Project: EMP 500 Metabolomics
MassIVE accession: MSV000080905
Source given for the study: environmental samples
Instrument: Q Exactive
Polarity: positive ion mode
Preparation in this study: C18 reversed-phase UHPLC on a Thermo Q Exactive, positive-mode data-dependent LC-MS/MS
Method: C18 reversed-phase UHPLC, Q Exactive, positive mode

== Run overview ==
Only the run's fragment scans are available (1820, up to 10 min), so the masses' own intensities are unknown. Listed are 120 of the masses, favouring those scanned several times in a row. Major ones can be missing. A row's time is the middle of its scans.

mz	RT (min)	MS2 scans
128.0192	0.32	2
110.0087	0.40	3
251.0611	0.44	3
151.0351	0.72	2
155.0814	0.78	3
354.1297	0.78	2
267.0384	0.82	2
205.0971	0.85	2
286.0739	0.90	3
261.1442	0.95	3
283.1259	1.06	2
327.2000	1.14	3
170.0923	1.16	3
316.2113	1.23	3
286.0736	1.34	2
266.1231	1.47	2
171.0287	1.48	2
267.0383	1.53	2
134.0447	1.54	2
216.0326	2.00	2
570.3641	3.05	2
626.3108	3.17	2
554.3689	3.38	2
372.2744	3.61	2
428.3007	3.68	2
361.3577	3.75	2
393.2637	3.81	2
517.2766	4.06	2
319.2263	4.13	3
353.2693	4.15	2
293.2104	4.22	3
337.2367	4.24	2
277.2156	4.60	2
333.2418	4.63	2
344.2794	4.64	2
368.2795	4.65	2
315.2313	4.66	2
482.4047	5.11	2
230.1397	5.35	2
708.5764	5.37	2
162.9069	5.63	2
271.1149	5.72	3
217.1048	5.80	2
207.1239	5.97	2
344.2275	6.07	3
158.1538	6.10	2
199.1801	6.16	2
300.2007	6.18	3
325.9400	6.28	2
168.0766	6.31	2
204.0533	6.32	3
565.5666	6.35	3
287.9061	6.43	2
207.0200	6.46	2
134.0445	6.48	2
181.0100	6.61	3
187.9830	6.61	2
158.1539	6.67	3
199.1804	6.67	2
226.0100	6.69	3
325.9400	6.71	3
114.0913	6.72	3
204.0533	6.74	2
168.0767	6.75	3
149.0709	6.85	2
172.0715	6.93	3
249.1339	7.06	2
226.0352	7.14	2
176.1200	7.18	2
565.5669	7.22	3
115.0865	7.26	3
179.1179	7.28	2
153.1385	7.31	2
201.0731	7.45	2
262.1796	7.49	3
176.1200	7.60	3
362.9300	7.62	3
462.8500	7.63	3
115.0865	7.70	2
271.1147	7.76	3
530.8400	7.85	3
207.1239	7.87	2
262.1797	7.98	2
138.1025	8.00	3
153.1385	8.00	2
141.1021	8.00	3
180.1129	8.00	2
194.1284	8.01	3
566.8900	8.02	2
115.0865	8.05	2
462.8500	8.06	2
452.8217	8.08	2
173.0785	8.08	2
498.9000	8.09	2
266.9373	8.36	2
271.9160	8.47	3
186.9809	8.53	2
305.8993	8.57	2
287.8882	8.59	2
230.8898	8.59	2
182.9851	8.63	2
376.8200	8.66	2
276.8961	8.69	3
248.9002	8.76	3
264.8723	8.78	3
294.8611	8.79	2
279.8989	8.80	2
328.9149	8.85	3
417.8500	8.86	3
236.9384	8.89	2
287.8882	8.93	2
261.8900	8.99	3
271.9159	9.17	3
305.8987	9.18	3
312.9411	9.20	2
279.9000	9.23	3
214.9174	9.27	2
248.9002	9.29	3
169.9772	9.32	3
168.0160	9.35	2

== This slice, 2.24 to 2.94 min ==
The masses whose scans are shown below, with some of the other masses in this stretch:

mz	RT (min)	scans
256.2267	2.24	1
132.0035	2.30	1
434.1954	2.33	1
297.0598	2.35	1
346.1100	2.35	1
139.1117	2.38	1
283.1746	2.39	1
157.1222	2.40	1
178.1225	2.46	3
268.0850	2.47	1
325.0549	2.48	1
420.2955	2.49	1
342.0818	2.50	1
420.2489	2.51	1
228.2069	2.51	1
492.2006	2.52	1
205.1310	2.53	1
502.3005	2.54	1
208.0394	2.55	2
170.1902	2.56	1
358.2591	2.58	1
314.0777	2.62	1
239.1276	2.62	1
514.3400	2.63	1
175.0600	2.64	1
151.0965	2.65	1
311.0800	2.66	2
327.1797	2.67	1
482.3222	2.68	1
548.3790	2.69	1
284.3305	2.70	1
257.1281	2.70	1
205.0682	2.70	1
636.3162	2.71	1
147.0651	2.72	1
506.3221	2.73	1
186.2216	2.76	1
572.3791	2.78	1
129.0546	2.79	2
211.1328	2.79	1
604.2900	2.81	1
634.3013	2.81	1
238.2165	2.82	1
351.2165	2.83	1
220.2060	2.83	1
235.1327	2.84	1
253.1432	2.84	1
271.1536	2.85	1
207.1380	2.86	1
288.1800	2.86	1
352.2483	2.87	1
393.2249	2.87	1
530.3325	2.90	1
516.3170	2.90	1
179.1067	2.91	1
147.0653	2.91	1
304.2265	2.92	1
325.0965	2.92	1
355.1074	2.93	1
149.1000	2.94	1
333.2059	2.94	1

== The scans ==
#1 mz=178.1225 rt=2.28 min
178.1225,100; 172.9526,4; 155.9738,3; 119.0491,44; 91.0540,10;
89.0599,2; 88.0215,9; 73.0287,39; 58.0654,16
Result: The ion is C11H16NO+.
Candidates for C11H16NO [M]+, with the chance of each:
  trimethyl(phenacyl)azanium, C[N+](C)(C)CC(=O)c1ccccc1 0.40
  (2-formylphenyl)methyl-trimethylazanium, C[N+](C)(C)Cc1ccccc1C=O 0.14
  (3-formylphenyl)methyl-trimethylazanium, C[N+](C)(C)Cc1cccc(C=O)c1 0.10
  (4-formylphenyl)methyl-trimethylazanium, C[N+](C)(C)Cc1ccc(C=O)cc1 0.03
  none of these 0.33
Peaks:
  58.0654 = C3H8N+
  91.0540 = C7H7+ (C4H9NO lost)
  119.0491 = C8H7O+ (C3H9N lost)
  178.1225 = C11H16NO+ precursor

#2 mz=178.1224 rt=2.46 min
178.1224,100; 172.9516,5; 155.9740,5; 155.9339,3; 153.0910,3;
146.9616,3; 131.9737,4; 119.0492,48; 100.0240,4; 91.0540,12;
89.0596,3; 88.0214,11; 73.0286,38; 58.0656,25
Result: The ion is C11H16NO+.
Candidates for C11H16NO [M]+, with the chance of each:
  trimethyl(phenacyl)azanium, C[N+](C)(C)CC(=O)c1ccccc1 0.40
  (2-formylphenyl)methyl-trimethylazanium, C[N+](C)(C)Cc1ccccc1C=O 0.14
  (3-formylphenyl)methyl-trimethylazanium, C[N+](C)(C)Cc1cccc(C=O)c1 0.10
  (4-formylphenyl)methyl-trimethylazanium, C[N+](C)(C)Cc1ccc(C=O)cc1 0.03
  none of these 0.33
Peaks:
  58.0656 = C3H8N+
  91.0540 = C7H7+ (C4H9NO lost)
  119.0492 = C8H7O+ (C3H9N lost)
  178.1224 = C11H16NO+ precursor

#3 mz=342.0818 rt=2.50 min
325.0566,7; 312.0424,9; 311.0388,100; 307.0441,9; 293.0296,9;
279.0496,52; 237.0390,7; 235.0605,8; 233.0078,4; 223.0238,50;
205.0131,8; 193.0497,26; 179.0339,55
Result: The ion is C14H16NO9+.
Peaks:
  179.0339 = C9H7O4+
  193.0497 = C10H9O4+
  223.0238 = C10H7O6+
  235.0605 = C12H11O5+
  237.0390 = C11H9O6+
  279.0496 = C13H11O7+ (CH5NO2 lost)
  293.0296 = C13H9O8+
  307.0441 = C14H11O8+ (H2O + NH3 lost)
  311.0388 = C13H11O9+ (CH5N lost)
  325.0566 = C14H13O9+ (NH3 lost)

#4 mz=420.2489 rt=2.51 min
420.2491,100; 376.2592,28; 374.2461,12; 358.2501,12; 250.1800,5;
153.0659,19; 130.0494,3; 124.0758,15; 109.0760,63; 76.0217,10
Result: Best ion formula, uncertain: C22H34N3O5+.
Peaks:
  109.0760 = C6H9N2+
  124.0758 = C7H10NO+
  130.0494 = C5H8NO3+
  153.0659 = C7H9N2O2+
  250.1800 = C15H24NO2+
  358.2501 = C21H32N3O2+ (CH2O3 lost)
  376.2592 = C21H34N3O3+ (CO2 lost)
  420.2491 = C22H34N3O5+ precursor

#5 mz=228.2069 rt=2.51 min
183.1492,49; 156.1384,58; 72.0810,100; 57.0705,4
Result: The ion is C12H26N3O+.
Peaks:
  57.0705 = C4H9+
  72.0810 = C4H10N+
  156.1384 = C9H18NO+ (C3H8N2 lost)
  183.1492 = C10H19N2O+ (C2H7N lost)

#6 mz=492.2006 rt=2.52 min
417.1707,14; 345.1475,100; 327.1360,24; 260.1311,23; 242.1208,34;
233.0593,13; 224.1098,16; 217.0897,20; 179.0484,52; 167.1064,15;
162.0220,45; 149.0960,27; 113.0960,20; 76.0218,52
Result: Ion C20H34N3O9S+, likely [M+H]+ of C20H33N3O9S; structure open. Likely class: Carboxylic acids and derivatives.
Peaks:
  76.0218 = C2H6NS+
  113.0960 = C7H13O+
  149.0960 = C10H13O+
  162.0220 = C5H8NO3S+
  167.1064 = C10H15O2+
  217.0897 = C10H17O3S+
  224.1098 = C12H18NOS+
  242.1208 = C12H20NO2S+
  260.1311 = C12H22NO3S+
  327.1360 = C15H23N2O4S+
  345.1475 = C15H25N2O5S+
  417.1707 = C18H29N2O7S+ (C2H5NO2 lost)

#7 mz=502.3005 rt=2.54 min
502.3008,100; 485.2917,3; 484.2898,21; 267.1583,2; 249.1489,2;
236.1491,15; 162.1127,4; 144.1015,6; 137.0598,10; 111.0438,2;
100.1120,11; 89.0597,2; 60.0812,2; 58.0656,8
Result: Best ion formula, uncertain: C25H44NO9+.
Peaks:
  58.0656 = C3H8N+
  60.0812 = C3H10N+
  89.0597 = C4H9O2+
  100.1120 = C6H14N+
  111.0438 = C6H7O2+
  137.0598 = C8H9O2+
  144.1015 = C7H14NO2+
  162.1127 = C7H16NO3+
  236.1491 = C10H22NO5+
  249.1489 = C15H21O3+
  267.1583 = C15H23O4+
  484.2898 = C25H42NO8+ (H2O lost)
  502.3008 = C25H44NO9+ precursor

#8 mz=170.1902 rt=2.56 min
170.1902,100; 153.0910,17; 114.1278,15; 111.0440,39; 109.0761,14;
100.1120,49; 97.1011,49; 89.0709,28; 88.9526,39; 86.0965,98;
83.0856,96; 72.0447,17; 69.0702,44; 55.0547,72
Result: Ion C11H24N+, likely [M+H]+ of C11H23N; structure open.
Peaks:
  55.0547 = C4H7+
  69.0702 = C5H9+
  83.0856 = C6H11+ (C5H13N lost)
  86.0965 = C5H12N+ (C6H12 lost)
  97.1011 = C7H13+ (C4H11N lost)
  100.1120 = C6H14N+ (C5H10 lost)
  114.1278 = C7H16N+ (C4H8 lost)
  170.1902 = C11H24N+ precursor

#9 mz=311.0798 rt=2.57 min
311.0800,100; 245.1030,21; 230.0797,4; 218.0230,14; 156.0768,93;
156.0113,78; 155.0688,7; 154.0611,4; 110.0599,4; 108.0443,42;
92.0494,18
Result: Neutral formula C12H14N4O4S ([M+H]+); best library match Sulfadimethoxine, SMILES c1(S(=O)(=O)Nc2cc(OC)nc(OC)n2)ccc(N)cc1. The isomer Sulfadoxine (COc1ncnc(NS(=O)(=O)c2ccc(N)cc2)c1OC) fits about as well. Class: Benzene and substituted derivatives.
Peaks:
  92.0494 = C6H6N+
  108.0443 = C6H6NO+
  110.0599 = C6H8NO+
  154.0611 = C6H8N3O2+
  156.0113 = C6H6NO2S+
  156.0768 = C6H10N3O2+
  218.0230 = C6H8N3O4S+ (C6H7N lost)
  245.1030 = C12H13N4O2+ (H2O2S lost)
  311.0800 = C12H15N4O4S+ precursor

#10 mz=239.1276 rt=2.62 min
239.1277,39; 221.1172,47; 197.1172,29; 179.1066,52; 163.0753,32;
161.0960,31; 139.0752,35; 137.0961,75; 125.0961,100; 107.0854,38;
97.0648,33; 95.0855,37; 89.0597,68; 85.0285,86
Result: Ion C13H19O4+, likely [M+H]+ of C13H18O4; structure open.
Peaks:
  85.0285 = C4H5O2+
  89.0597 = C4H9O2+
  95.0855 = C7H11+
  97.0648 = C6H9O+
  107.0854 = C8H11+
  125.0961 = C8H13O+
  137.0961 = C9H13O+
  139.0752 = C8H11O2+
  161.0960 = C11H13O+ (C2H6O3 lost)
  163.0753 = C10H11O2+ (C3H8O2 lost)
  179.1066 = C11H15O2+ (C2H4O2 lost)
  197.1172 = C11H17O3+ (C2H2O lost)
  221.1172 = C13H17O3+ (H2O lost)
  239.1277 = C13H19O4+ precursor

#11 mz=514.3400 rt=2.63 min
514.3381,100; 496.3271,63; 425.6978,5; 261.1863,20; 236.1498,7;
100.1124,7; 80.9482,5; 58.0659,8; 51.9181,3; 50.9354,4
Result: Best ion formula, uncertain: C27H48NO8+.
Peaks:
  58.0659 = C3H8N+
  100.1124 = C6H14N+
  236.1498 = C10H22NO5+
  496.3271 = C27H46NO7+ (H2O lost)
  514.3381 = C27H48NO8+ precursor

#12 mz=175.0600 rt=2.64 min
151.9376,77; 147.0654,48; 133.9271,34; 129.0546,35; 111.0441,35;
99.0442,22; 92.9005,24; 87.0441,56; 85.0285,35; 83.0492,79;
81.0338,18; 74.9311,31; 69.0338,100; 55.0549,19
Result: Ion C7H11O5+, likely [M+H]+ of C7H10O5; structure open.
Candidates, with the chance of each:
  O=COC1COC2C(O)COC12 as [M+H]+ 0.41
  [2-(3,4-dihydroxyoxolan-2-yl)-2-hydroxyethyl] formate, O=COCC(O)C1OCC(O)C1O as [M+H-H2O]+ 0.06
  3,5,10,11-tetraoxatricyclo[6.2.1.02,6]undecan-7-ol, OC1C2COC(O2)C2OCOC12 as [M+H]+ 0.06
  none of these 0.47
Peaks:
  55.0549 = C4H7+
  69.0338 = C4H5O+
  81.0338 = C5H5O+ (C2H6O4 lost)
  83.0492 = C5H7O+ (C2H4O4 lost)
  85.0285 = C4H5O2+ (C3H6O3 lost)
  87.0441 = C4H7O2+ (C3H4O3 lost)
  99.0442 = C5H7O2+ (C2H4O3 lost)
  111.0441 = C6H7O2+ (CH2O2 + H2O lost)
  129.0546 = C6H9O3+ (CH2O2 lost)
  147.0654 = C6H11O4+ (CO lost)

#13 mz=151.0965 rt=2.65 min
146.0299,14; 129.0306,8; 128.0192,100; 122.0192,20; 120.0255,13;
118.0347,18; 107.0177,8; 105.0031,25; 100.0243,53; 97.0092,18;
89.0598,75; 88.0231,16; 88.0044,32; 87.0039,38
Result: The ion is C6H15O4+. Much of the strong signal is not assigned to this ion.

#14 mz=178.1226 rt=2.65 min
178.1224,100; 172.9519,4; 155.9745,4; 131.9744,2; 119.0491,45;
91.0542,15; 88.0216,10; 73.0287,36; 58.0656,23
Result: The ion is C11H16NO+.
Candidates for C11H16NO [M]+, with the chance of each:
  trimethyl(phenacyl)azanium, C[N+](C)(C)CC(=O)c1ccccc1 0.40
  (2-formylphenyl)methyl-trimethylazanium, C[N+](C)(C)Cc1ccccc1C=O 0.14
  (3-formylphenyl)methyl-trimethylazanium, C[N+](C)(C)Cc1cccc(C=O)c1 0.10
  (4-formylphenyl)methyl-trimethylazanium, C[N+](C)(C)Cc1ccc(C=O)cc1 0.03
  none of these 0.33
Peaks:
  58.0656 = C3H8N+
  91.0542 = C7H7+ (C4H9NO lost)
  119.0491 = C8H7O+ (C3H9N lost)
  178.1224 = C11H16NO+ precursor

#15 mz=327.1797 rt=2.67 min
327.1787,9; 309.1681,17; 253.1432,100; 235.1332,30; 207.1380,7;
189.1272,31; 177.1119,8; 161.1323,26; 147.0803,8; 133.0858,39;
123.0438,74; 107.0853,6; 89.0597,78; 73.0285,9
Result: The ion is C17H27O6+.
Peaks:
  73.0285 = C3H5O2+
  89.0597 = C4H9O2+
  107.0853 = C8H11+
  123.0438 = C7H7O2+
  133.0858 = C6H13O3+
  147.0803 = C10H11O+
  161.1323 = C12H17+
  177.1119 = C8H17O4+
  189.1272 = C13H17O+
  207.1380 = C13H19O2+
  235.1332 = C14H19O3+ (C3H8O3 lost)
  253.1432 = C14H21O4+ (C3H6O2 lost)
  309.1681 = C17H25O5+ (H2O lost)
  327.1787 = C17H27O6+ precursor

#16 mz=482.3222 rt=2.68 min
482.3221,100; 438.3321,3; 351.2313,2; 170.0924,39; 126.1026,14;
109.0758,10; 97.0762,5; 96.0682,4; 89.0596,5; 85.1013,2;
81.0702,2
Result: Best ion formula, uncertain: C25H44N3O6+. Another ion of the same compound would help confirm this.
Peaks:
  81.0702 = C6H9+
  85.1013 = C6H13+
  97.0762 = C5H9N2+
  109.0758 = C6H9N2+
  126.1026 = C6H12N3+
  170.0924 = C7H12N3O2+
  351.2313 = C24H31O2+
  438.3321 = C24H44N3O4+ (CO2 lost)
  482.3221 = C25H44N3O6+ precursor

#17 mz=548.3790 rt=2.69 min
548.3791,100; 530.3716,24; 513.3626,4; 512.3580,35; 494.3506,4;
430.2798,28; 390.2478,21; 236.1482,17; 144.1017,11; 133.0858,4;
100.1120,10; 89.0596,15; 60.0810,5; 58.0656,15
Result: Ion C28H54NO9+, likely [M+H]+ of C28H53NO9; structure open.
Peaks:
  58.0656 = C3H8N+
  60.0810 = C3H10N+
  89.0596 = C4H9O2+
  100.1120 = C6H14N+
  133.0858 = C6H13O3+
  144.1017 = C7H14NO2+
  236.1482 = C10H22NO5+
  390.2478 = C19H36NO7+
  430.2798 = C22H40NO7+
  512.3580 = C28H50NO7+ (2 H2O lost)
  530.3716 = C28H52NO8+ (H2O lost)
  548.3791 = C28H54NO9+ precursor

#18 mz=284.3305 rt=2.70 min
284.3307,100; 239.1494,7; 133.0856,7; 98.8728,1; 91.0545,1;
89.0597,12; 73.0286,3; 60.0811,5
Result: Best ion formula, uncertain: C19H42N+. The call may need more than this one scan.

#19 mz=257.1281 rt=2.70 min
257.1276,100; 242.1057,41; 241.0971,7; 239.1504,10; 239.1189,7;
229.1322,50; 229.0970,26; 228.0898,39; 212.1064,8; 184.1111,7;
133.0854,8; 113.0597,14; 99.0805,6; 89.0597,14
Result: The ion is C15H17N2O2+.
Peaks:
  99.0805 = C6H11O+
  113.0597 = C6H9O2+
  184.1111 = C13H14N+ (C2H3NO2 lost)
  212.1064 = C14H14NO+ (CH3NO lost)
  228.0898 = C13H12N2O2+•
  229.0970 = C13H13N2O2+ (C2H4 lost)
  239.1189 = C15H15N2O+ (H2O lost)
  241.0971 = C14H13N2O2+ (CH4 lost)
  242.1057 = C14H14N2O2+•
  257.1276 = C15H17N2O2+ precursor

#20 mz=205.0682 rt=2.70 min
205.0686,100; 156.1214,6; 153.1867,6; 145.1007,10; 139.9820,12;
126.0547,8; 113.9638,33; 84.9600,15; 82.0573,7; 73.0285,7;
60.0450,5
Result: The ion is C6H14NaO6+. Another ion of the same compound would help confirm this.

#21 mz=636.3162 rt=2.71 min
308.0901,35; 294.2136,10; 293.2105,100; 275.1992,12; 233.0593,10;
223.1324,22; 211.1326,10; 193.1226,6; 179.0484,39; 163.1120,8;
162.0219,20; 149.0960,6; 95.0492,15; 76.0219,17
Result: Best ion formula, uncertain: C28H50N3O11S+. Another ion of the same compound would help confirm this.
Peaks:
  76.0219 = C2H6NS+
  95.0492 = C6H7O+
  149.0960 = C10H13O+
  162.0219 = C5H8NO3S+
  163.1120 = C11H15O+
  193.1226 = C12H17O2+
  211.1326 = C12H19O3+
  223.1324 = C13H19O3+
  293.2105 = C18H29O3+
  308.0901 = C10H18N3O6S+

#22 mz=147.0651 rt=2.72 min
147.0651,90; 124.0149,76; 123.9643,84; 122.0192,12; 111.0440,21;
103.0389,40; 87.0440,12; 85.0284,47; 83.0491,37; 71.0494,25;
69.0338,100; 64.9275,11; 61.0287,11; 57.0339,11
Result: The ion is C6H11O4+.
Candidates, with the chance of each:
  Isosorbide, OC1COC2C(O)COC12 as [M+H]+ 0.21
  1,5-anhydro-glucitol, OCC1OCC(O)C(O)C1O as [M+H-H2O]+ 0.08
  Arabino-2-deoxyhexose, OCC1OC(O)CC(O)C1O as [M+H-H2O]+ 0.07
  2-[(1R)-1,2-dihydroxyethyl]oxolane-3,4-diol, OCC(O)C1OCC(O)C1O as [M+H-H2O]+ 0.05
  5-[(1R)-1,2-dihydroxyethyl]oxolane-2,4-diol, OCC(O)C1OC(O)CC1O as [M+H-H2O]+ 0.03
  none of these 0.56
Peaks:
  57.0339 = C3H5O+ (C3H6O3 lost)
  61.0287 = C2H5O2+ (C4H6O2 lost)
  69.0338 = C4H5O+ (C2H6O3 lost)
  71.0494 = C4H7O+ (C2H4O3 lost)
  83.0491 = C5H7O+ (CH2O2 + H2O lost)
  85.0284 = C4H5O2+ (C2H6O2 lost)
  87.0440 = C4H7O2+ (C2H4O2 lost)
  103.0389 = C4H7O3+ (C2H4O lost)
  111.0440 = C6H7O2+ (2 H2O lost)
  147.0651 = C6H11O4+ precursor

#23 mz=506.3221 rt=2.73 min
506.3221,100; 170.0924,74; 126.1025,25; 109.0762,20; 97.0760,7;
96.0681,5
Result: Small ions: 170.0924 C7H12N3O2+, 126.1025 C6H12N3+, 109.0762 C6H9N2+, 97.0760 C5H9N2+. Formula candidates: C27H44N3O6+, score 0.26. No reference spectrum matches.

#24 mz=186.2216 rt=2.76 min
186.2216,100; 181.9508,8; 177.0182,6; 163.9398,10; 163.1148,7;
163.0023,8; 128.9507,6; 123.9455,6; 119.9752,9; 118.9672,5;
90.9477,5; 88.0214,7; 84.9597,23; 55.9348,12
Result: The ion is C12H28N+. This scan alone may not settle the call.

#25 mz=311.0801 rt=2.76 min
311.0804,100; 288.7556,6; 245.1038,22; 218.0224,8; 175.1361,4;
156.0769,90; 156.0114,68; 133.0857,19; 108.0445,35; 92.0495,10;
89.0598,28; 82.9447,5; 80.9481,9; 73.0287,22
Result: C12H14N4O4S, [M+H]+: Sulfadimethoxine or an isomer (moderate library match). COc1cc(NS(=O)(=O)c2ccc(N)cc2)nc(OC)n1 Alternative with the same formula: Sulfadoxine (COc1ncnc(NS(=O)(=O)c2ccc(N)cc2)c1OC). Compound class: Benzenoids / Benzene and substituted derivatives.
Peaks:
  108.0445 = C6H6NO+
  156.0114 = C6H6NO2S+
  156.0769 = C6H10N3O2+
  218.0224 = C6H8N3O4S+ (C6H7N lost)
  245.1038 = C12H13N4O2+ (H2O2S lost)
  311.0804 = C12H15N4O4S+ precursor

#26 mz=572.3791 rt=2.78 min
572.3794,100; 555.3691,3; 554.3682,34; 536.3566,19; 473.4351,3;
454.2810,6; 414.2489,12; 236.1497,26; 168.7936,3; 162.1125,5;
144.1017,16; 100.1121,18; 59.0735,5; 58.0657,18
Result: Best ion formula, uncertain: C30H54NO9+.
Peaks:
  58.0657 = C3H8N+
  100.1121 = C6H14N+
  144.1017 = C7H14NO2+
  162.1125 = C7H16NO3+
  236.1497 = C10H22NO5+
  414.2489 = C21H36NO7+
  454.2810 = C24H40NO7+
  536.3566 = C30H50NO7+ (2 H2O lost)
  554.3682 = C30H52NO8+ (H2O lost)
  572.3794 = C30H54NO9+ precursor

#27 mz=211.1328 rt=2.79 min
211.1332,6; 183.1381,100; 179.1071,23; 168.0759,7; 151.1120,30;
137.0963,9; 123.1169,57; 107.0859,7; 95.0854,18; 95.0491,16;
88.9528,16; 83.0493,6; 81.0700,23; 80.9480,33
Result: The ion is C12H19O3+.
Peaks:
  81.0700 = C6H9+
  83.0493 = C5H7O+
  95.0491 = C6H7O+
  95.0854 = C7H11+
  107.0859 = C8H11+
  123.1169 = C9H15+ (C3H4O3 lost)
  137.0963 = C9H13O+ (C3H6O2 lost)
  151.1120 = C10H15O+ (C2H4O2 lost)
  179.1071 = C11H15O2+ (CH4O lost)
  183.1381 = C11H19O2+ (CO lost)
  211.1332 = C12H19O3+ precursor

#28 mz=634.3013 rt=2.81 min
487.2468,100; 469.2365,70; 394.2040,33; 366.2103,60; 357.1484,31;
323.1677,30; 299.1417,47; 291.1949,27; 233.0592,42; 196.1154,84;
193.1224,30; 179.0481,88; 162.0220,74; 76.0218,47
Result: Ion C28H48N3O11S+, likely [M+H]+ of C28H47N3O11S; structure open. Likely class: Carboxylic acids and derivatives.
Peaks:
  76.0218 = C2H6NS+
  162.0220 = C5H8NO3S+
  179.0481 = C5H11N2O3S+
  193.1224 = C12H17O2+
  196.1154 = C11H18NS+
  291.1949 = C18H27O3+
  323.1677 = C18H27O3S+
  357.1484 = C16H25N2O5S+
  366.2103 = C20H32NO3S+
  394.2040 = C21H32NO4S+
  469.2365 = C23H37N2O6S+
  487.2468 = C23H39N2O7S+

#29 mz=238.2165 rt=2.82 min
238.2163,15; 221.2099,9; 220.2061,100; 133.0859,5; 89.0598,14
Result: Best ion formula, uncertain: C15H28NO+.
Peaks:
  220.2061 = C15H26N+ (H2O lost)
  238.2163 = C15H28NO+ precursor

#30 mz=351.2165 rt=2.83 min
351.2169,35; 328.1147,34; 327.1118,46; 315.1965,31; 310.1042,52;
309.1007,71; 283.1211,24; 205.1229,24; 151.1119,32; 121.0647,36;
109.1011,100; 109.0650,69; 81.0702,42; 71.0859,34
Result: Ion C20H31O5+, likely [M+H]+ of C20H30O5; structure open.
Peaks:
  71.0859 = C5H11+
  81.0702 = C6H9+
  109.0650 = C7H9O+
  109.1011 = C8H13+
  121.0647 = C8H9O+
  151.1119 = C10H15O+
  205.1229 = C13H17O2+
  315.1965 = C20H27O3+ (2 H2O lost)
  351.2169 = C20H31O5+ precursor

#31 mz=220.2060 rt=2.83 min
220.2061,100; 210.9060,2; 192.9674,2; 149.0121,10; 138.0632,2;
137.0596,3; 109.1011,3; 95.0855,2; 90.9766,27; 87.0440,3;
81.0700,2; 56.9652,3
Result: Best ion formula, uncertain: C15H26N+. This scan alone may not settle the call.

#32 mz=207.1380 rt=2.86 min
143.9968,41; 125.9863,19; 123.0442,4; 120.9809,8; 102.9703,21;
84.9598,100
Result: The ion is C13H19O2+. This scan alone may not settle the call. Much of the strong signal is not assigned to this ion.

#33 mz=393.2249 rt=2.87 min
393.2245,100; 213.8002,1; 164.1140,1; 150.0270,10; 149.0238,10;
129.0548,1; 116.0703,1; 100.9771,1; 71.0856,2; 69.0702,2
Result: Small ions: 129.0548 C6H9O3+, 116.0703 C5H10NO2+, 71.0856 C5H11+, 69.0702 C5H9+. No formula scored well. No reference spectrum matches.

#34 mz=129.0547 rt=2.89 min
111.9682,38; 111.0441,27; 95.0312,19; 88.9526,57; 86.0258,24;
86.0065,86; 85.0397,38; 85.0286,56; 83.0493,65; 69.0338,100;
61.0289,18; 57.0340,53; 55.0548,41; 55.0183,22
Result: Precursor loses H2O to 111.0441, CH2O2 to 83.0493, C2H4O2 to 69.0338, C2H2O3 to 55.0548. Small ions: 111.0441 C6H7O2+, 85.0397 C3H5N2O+, 85.0286 C4H5O2+, 83.0493 C5H7O+, 69.0338 C4H5O+, 61.0289 C2H5O2+, 57.0340 C3H5O+, 55.0548 C4H7+, 55.0183 C3H3O+. No formula scored well. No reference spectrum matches.

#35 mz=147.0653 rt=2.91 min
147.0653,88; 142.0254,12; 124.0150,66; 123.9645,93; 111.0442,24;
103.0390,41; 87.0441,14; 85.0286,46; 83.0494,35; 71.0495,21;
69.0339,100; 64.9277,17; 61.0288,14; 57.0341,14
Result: The ion is C6H11O4+.
Candidates, with the chance of each:
  Isosorbide, OC1COC2C(O)COC12 as [M+H]+ 0.21
  1,5-anhydro-glucitol, OCC1OCC(O)C(O)C1O as [M+H-H2O]+ 0.08
  Arabino-2-deoxyhexose, OCC1OC(O)CC(O)C1O as [M+H-H2O]+ 0.07
  2-[(1R)-1,2-dihydroxyethyl]oxolane-3,4-diol, OCC(O)C1OCC(O)C1O as [M+H-H2O]+ 0.05
  5-[(1R)-1,2-dihydroxyethyl]oxolane-2,4-diol, OCC(O)C1OC(O)CC1O as [M+H-H2O]+ 0.03
  none of these 0.56
Peaks:
  57.0341 = C3H5O+ (C3H6O3 lost)
  61.0288 = C2H5O2+ (C4H6O2 lost)
  69.0339 = C4H5O+ (C2H6O3 lost)
  71.0495 = C4H7O+ (C2H4O3 lost)
  83.0494 = C5H7O+ (CH2O2 + H2O lost)
  85.0286 = C4H5O2+ (C2H6O2 lost)
  87.0441 = C4H7O2+ (C2H4O2 lost)
  103.0390 = C4H7O3+ (C2H4O lost)
  111.0442 = C6H7O2+ (2 H2O lost)
  147.0653 = C6H11O4+ precursor

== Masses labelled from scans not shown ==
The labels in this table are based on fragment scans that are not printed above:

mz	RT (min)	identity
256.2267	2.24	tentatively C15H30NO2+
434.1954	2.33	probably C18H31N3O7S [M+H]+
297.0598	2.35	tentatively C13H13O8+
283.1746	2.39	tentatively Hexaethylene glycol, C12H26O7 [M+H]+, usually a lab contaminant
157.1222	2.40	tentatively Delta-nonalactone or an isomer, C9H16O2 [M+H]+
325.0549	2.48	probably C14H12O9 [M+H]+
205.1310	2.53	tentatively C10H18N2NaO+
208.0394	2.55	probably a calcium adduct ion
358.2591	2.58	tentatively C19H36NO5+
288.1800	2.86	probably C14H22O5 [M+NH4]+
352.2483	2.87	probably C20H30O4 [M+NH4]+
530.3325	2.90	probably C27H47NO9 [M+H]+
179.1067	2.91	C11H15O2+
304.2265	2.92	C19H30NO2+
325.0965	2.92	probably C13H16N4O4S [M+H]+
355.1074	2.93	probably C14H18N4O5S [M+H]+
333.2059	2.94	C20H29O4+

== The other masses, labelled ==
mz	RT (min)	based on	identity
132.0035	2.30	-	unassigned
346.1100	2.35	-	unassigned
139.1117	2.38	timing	probably [M+H-H2O]+ of the molecule that gives 157.1222 (tentatively Delta-nonalactone or an isomer)
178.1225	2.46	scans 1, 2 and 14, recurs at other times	C11H16NO+ (perhaps background, or a peak's tail)
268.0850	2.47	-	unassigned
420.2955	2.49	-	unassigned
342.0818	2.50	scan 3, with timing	probably [M+NH4]+ of the molecule that gives 325.0549 (C14H12O9)
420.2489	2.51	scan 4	tentatively C22H34N3O5+
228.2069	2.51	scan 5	C12H26N3O+
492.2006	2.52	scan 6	probably C20H33N3O9S [M+H]+
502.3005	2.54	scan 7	tentatively C25H44NO9+
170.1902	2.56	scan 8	probably C11H23N [M+H]+
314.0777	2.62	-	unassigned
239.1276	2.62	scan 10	probably C13H18O4 [M+H]+
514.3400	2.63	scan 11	tentatively C27H48NO8+
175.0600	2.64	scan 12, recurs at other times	probably C7H10O5 [M+H]+ (perhaps background, or a peak's tail)
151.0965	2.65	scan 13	probably C6H15O4+ (the spectrum may be mixed)
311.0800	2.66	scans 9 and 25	putatively Sulfadimethoxine or an isomer, C12H14N4O4S [M+H]+, often an added standard
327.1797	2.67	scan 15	C17H27O6+
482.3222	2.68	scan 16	tentatively C25H44N3O6+
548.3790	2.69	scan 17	probably C28H53NO9 [M+H]+
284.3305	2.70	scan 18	tentatively C19H42N+
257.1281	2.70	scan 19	C15H17N2O2+
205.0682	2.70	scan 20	probably C6H14NaO6+
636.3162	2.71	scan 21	tentatively C28H50N3O11S+
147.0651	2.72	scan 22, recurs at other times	C6H11O4+ (perhaps background, or a peak's tail)
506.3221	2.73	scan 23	unassigned
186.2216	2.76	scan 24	probably C12H28N+
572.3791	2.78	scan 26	tentatively C30H54NO9+
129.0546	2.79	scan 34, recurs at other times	unassigned (perhaps background, or a peak's tail)
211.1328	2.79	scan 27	C12H19O3+
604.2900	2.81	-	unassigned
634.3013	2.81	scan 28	probably C28H47N3O11S [M+H]+
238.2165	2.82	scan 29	tentatively C15H28NO+
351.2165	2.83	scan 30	probably C20H30O5 [M+H]+
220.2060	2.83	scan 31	tentatively C15H26N+
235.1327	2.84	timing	probably [M+H-2H2O]+ of the molecule that gives 288.1800 (C14H22O5)
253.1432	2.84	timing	probably [M+H-H2O]+ of the molecule that gives 288.1800 (C14H22O5)
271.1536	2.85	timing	probably [M+H]+ of the molecule that gives 288.1800 (C14H22O5)
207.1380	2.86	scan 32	probably C13H19O2+ (the spectrum may be mixed)
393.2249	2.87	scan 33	unassigned
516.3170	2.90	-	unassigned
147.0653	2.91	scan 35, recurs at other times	C6H11O4+ (perhaps background, or a peak's tail)
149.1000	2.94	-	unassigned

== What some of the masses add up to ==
- At 2.40 min, 2 masses probably come from one molecule, tentatively Delta-nonalactone or an isomer (C9H16O2): 157.1222 [M+H]+ and 139.1117 [M+H-H2O]+.
- At 2.48 min, 2 masses probably come from one molecule, C14H12O9: 325.0549 [M+H]+ and 342.0818 [M+NH4]+.
- At 2.86 min, 4 masses probably come from one molecule, C14H22O5: 288.1800 [M+NH4]+, 271.1536 [M+H]+, 253.1432 [M+H-H2O]+ and 235.1327 [M+H-2H2O]+.